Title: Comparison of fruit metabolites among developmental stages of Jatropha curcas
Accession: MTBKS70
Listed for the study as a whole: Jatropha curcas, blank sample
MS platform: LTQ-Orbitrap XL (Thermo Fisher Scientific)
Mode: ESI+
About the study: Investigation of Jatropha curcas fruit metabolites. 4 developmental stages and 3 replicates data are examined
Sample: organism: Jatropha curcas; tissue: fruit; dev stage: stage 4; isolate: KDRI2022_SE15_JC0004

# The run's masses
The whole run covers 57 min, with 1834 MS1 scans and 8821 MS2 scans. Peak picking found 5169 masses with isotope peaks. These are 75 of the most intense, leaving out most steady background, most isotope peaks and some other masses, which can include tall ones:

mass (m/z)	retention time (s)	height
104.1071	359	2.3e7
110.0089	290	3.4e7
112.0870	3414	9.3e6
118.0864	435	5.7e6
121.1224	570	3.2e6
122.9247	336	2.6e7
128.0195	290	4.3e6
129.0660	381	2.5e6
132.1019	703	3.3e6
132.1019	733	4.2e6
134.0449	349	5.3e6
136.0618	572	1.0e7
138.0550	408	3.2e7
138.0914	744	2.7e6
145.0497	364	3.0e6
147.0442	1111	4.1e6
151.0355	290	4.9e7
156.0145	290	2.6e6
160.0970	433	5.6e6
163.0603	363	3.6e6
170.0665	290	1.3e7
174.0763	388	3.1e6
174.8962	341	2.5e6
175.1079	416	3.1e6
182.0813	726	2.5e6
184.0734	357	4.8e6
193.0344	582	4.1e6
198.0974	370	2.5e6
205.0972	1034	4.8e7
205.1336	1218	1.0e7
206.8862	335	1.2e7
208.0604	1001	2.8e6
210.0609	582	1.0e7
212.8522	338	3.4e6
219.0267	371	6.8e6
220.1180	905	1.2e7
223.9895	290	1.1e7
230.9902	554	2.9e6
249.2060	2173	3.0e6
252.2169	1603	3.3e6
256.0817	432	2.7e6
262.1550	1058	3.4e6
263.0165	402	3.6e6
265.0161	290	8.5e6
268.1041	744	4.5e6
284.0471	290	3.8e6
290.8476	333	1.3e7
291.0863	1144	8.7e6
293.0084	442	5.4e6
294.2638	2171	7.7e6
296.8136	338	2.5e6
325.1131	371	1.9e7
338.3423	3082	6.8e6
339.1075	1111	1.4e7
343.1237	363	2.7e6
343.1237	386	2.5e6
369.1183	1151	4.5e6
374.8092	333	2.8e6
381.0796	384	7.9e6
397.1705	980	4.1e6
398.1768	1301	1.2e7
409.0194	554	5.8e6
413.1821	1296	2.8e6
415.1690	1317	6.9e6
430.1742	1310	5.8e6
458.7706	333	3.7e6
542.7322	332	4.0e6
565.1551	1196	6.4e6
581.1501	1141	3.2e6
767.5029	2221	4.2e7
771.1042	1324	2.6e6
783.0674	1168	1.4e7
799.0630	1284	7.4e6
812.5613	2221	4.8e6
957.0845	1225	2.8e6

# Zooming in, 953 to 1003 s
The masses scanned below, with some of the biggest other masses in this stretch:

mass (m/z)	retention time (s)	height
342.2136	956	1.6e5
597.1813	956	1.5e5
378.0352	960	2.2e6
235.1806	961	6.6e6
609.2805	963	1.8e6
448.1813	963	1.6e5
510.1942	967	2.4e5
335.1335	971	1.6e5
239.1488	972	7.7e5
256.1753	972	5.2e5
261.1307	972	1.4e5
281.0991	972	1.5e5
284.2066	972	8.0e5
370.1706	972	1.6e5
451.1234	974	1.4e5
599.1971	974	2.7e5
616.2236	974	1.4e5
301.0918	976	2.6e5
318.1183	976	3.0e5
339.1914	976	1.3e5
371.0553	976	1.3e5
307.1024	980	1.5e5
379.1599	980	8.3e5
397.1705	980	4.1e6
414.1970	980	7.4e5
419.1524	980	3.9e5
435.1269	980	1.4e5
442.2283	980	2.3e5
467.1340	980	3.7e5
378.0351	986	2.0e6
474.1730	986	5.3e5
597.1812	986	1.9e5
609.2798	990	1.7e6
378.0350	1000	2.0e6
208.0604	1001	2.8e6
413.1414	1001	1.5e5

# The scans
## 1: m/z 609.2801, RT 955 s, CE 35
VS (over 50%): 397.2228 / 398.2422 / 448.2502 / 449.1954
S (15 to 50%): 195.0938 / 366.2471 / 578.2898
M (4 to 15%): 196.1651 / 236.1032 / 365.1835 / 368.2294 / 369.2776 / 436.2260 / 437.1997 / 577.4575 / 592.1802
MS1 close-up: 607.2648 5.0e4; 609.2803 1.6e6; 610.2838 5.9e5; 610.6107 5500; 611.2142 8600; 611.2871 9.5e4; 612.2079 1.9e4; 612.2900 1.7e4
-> [M+H]+ of C33H40N2O9; best candidate, uncertain: Reserpine, COC(=O)C1C2CC3c4[nH]c5cc(OC)ccc5c4CCN3CC2CC(OC(=O)c2cc(OC)c(OC)c(OC)c2)C1OC. A better scan would help confirm this. (p = 0.52).
Candidates for C33H40N2O9 [M+H]+, with the chance of each: Reserpine, COC(=O)C1C2CC3c4[nH]c5cc(OC)ccc5c4CCN3CC2CC(OC(=O)c2cc(OC)c(OC)c(OC)c2)C1OC: 0.52; Methoserpidine, COC(=O)C1C2CC3c4[nH]c5ccc(OC)cc5c4CCN3CC2CC(OC(=O)c2cc(OC)c(OC)c(OC)c2)C1OC: 0.19; COC(=O)C1C2CC3C4N=c5cc(OC)ccc5=C4CCN3CC2CC(OC(=O)c2cc(OC)c(OC)c(OC)c2)C1OC: 0.04; other: 0.25

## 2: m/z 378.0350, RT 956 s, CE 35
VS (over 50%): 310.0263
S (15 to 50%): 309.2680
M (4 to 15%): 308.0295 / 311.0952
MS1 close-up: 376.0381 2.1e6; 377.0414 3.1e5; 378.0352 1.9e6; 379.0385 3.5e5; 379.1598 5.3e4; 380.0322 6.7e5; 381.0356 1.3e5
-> Likely inorganic or metal-containing ion. A better scan would help confirm this. (p = 0.78)

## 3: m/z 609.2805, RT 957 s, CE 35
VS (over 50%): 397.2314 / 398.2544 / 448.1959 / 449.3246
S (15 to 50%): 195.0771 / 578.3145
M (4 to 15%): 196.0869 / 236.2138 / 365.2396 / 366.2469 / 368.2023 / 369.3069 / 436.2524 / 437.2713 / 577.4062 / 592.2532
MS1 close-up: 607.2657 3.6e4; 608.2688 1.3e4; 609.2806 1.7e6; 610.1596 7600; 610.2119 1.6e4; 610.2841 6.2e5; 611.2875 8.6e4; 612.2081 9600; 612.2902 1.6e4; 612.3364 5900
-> Tentative composition C33H41N2O9+. A better scan would help confirm this.

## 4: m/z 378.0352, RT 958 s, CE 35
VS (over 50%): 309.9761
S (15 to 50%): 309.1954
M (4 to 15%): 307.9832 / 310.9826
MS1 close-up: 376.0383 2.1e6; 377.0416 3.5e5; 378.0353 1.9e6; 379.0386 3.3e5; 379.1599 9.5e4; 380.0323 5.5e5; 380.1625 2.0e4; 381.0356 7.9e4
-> Likely inorganic or metal-containing ion. (p = 0.80)

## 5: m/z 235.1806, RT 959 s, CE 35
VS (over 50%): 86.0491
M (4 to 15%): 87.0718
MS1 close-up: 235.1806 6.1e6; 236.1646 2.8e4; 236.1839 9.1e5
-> Tentative composition C14H23N2O+. Some main peaks are unassigned, so the spectrum may be mixed.

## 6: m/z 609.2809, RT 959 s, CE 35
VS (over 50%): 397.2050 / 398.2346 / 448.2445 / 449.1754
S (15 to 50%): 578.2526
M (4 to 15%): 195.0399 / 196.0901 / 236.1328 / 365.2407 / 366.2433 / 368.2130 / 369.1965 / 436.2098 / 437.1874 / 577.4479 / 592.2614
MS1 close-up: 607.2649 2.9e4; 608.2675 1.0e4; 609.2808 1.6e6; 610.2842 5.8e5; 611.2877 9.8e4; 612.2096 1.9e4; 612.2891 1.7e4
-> [M+H]+ of C33H40N2O9; a weak lead is Reserpine, COC(=O)C1C2CC3c4[nH]c5cc(OC)ccc5c4CCN3CC2CC(OC(=O)c2cc(OC)c(OC)c(OC)c2)C1OC or something close to it. (p = 0.52).
Candidates for C33H40N2O9 [M+H]+, with the chance of each: Reserpine, COC(=O)C1C2CC3c4[nH]c5cc(OC)ccc5c4CCN3CC2CC(OC(=O)c2cc(OC)c(OC)c(OC)c2)C1OC: 0.32; Methoserpidine, COC(=O)C1C2CC3c4[nH]c5ccc(OC)cc5c4CCN3CC2CC(OC(=O)c2cc(OC)c(OC)c(OC)c2)C1OC: 0.08; other: 0.60

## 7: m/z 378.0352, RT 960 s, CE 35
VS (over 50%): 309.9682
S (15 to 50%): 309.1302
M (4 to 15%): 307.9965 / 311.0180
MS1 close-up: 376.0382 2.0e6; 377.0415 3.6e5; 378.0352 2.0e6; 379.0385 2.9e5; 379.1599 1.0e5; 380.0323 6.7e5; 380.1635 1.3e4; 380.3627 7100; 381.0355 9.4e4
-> Likely inorganic or metal-containing ion. A better scan would help confirm this. (p = 0.78)

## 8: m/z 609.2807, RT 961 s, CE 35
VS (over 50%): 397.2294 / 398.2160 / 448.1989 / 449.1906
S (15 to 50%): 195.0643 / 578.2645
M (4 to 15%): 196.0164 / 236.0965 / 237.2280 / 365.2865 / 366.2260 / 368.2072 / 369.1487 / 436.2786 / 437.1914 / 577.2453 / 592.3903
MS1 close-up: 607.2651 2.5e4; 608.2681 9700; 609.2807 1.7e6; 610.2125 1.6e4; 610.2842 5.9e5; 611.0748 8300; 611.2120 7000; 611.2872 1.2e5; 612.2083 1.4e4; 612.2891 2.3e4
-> [M+H]+ of C33H40N2O9; best candidate, uncertain: Reserpine, COC(=O)C1C2CC3c4[nH]c5cc(OC)ccc5c4CCN3CC2CC(OC(=O)c2cc(OC)c(OC)c(OC)c2)C1OC. (p = 0.56).
Candidates for C33H40N2O9 [M+H]+, with the chance of each: Reserpine, COC(=O)C1C2CC3c4[nH]c5cc(OC)ccc5c4CCN3CC2CC(OC(=O)c2cc(OC)c(OC)c(OC)c2)C1OC: 0.56; Methoserpidine, COC(=O)C1C2CC3c4[nH]c5ccc(OC)cc5c4CCN3CC2CC(OC(=O)c2cc(OC)c(OC)c(OC)c2)C1OC: 0.23; COC(=O)C1C2CC3C4N=c5cc(OC)ccc5=C4CCN3CC2CC(OC(=O)c2cc(OC)c(OC)c(OC)c2)C1OC: 0.05; other: 0.16

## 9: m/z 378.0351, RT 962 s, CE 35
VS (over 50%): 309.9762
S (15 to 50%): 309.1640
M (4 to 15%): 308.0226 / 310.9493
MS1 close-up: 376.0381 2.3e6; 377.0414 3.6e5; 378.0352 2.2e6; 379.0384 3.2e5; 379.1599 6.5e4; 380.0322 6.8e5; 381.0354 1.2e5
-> Likely inorganic or metal-containing ion. (p = 0.80)

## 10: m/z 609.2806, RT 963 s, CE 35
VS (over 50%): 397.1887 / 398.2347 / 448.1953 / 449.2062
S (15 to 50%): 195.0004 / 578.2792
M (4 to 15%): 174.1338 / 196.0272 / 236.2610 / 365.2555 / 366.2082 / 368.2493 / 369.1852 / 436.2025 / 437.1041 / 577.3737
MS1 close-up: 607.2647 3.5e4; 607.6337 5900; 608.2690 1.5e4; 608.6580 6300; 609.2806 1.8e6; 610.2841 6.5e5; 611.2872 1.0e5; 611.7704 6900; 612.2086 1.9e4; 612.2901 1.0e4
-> [M+H]+ of C33H40N2O9; best candidate, uncertain: Reserpine, COC(=O)C1C2CC3c4[nH]c5cc(OC)ccc5c4CCN3CC2CC(OC(=O)c2cc(OC)c(OC)c(OC)c2)C1OC. A better scan would help confirm this. (p = 0.52).
Candidates for C33H40N2O9 [M+H]+, with the chance of each: Reserpine, COC(=O)C1C2CC3c4[nH]c5cc(OC)ccc5c4CCN3CC2CC(OC(=O)c2cc(OC)c(OC)c(OC)c2)C1OC: 0.52; Methoserpidine, COC(=O)C1C2CC3c4[nH]c5ccc(OC)cc5c4CCN3CC2CC(OC(=O)c2cc(OC)c(OC)c(OC)c2)C1OC: 0.19; COC(=O)C1C2CC3C4N=c5cc(OC)ccc5=C4CCN3CC2CC(OC(=O)c2cc(OC)c(OC)c(OC)c2)C1OC: 0.04; other: 0.25

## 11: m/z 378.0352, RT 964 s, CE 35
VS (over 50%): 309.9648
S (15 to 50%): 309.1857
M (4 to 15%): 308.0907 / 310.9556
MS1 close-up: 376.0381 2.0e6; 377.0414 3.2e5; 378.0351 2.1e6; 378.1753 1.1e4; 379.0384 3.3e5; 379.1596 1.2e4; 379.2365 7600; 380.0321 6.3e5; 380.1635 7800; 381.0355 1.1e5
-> Likely inorganic or metal-containing ion. A better scan would help confirm this. (p = 0.78)

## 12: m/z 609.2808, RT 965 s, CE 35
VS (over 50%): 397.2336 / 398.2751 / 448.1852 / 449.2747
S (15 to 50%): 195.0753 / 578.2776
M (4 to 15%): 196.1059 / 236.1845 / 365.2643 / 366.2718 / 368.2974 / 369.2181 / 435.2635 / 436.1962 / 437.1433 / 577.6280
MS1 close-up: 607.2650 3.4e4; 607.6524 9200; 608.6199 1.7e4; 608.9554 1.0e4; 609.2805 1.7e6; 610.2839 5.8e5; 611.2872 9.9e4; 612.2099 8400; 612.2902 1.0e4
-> Tentative composition C33H41N2O9+. A better scan would help confirm this.

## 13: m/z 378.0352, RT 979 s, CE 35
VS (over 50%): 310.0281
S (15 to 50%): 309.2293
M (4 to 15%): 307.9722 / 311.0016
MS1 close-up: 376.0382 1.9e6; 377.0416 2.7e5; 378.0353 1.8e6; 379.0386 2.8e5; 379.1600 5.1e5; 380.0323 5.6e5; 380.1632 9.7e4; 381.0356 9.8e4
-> Likely inorganic or metal-containing ion. A better scan would help confirm this. (p = 0.78)

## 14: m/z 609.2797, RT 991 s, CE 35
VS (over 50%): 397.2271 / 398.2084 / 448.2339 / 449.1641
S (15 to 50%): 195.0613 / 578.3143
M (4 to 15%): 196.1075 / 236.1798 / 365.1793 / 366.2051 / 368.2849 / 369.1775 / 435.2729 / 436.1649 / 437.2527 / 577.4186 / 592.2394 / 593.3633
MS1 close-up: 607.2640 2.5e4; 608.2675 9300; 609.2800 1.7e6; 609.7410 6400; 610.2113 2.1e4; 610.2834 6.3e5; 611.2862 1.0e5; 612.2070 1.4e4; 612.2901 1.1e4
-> Tentative composition C33H41N2O9+. (p = 0.52).
Candidates for C33H40N2O9 [M+H]+, with the chance of each: Reserpine, COC(=O)C1C2CC3c4[nH]c5cc(OC)ccc5c4CCN3CC2CC(OC(=O)c2cc(OC)c(OC)c(OC)c2)C1OC: 0.24; Methoserpidine, COC(=O)C1C2CC3c4[nH]c5ccc(OC)cc5c4CCN3CC2CC(OC(=O)c2cc(OC)c(OC)c(OC)c2)C1OC: 0.08; other: 0.68

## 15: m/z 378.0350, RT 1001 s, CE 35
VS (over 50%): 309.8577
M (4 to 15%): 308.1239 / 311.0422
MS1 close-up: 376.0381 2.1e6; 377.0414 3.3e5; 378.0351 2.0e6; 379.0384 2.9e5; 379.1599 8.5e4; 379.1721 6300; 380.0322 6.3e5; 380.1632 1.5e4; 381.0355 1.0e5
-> Likely inorganic or metal-containing ion. A better scan would help confirm this. (p = 0.78)

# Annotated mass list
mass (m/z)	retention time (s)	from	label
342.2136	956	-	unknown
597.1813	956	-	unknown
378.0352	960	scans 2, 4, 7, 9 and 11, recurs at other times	probably an inorganic or metal-containing ion (perhaps background, or a peak's tail)
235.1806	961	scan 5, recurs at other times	tentatively C14H23N2O+ (the spectrum may be mixed) (perhaps background, or a peak's tail)
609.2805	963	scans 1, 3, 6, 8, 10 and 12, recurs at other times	tentatively Reserpine, C33H40N2O9 [M+H]+, often an added standard (perhaps background, or a peak's tail)
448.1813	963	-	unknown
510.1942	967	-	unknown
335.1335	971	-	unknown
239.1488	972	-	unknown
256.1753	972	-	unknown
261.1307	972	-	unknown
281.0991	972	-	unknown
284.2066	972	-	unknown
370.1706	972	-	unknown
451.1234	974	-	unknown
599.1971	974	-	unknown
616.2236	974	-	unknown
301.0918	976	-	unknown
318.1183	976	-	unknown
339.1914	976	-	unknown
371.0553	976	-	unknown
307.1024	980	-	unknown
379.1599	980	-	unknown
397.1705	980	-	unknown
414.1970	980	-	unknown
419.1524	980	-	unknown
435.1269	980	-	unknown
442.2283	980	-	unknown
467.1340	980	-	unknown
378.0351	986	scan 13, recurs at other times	probably an inorganic or metal-containing ion (perhaps background, or a peak's tail)
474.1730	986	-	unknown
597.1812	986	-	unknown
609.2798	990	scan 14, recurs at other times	tentatively C33H41N2O9+ (perhaps background, or a peak's tail)
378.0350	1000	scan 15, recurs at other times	probably an inorganic or metal-containing ion (perhaps background, or a peak's tail)
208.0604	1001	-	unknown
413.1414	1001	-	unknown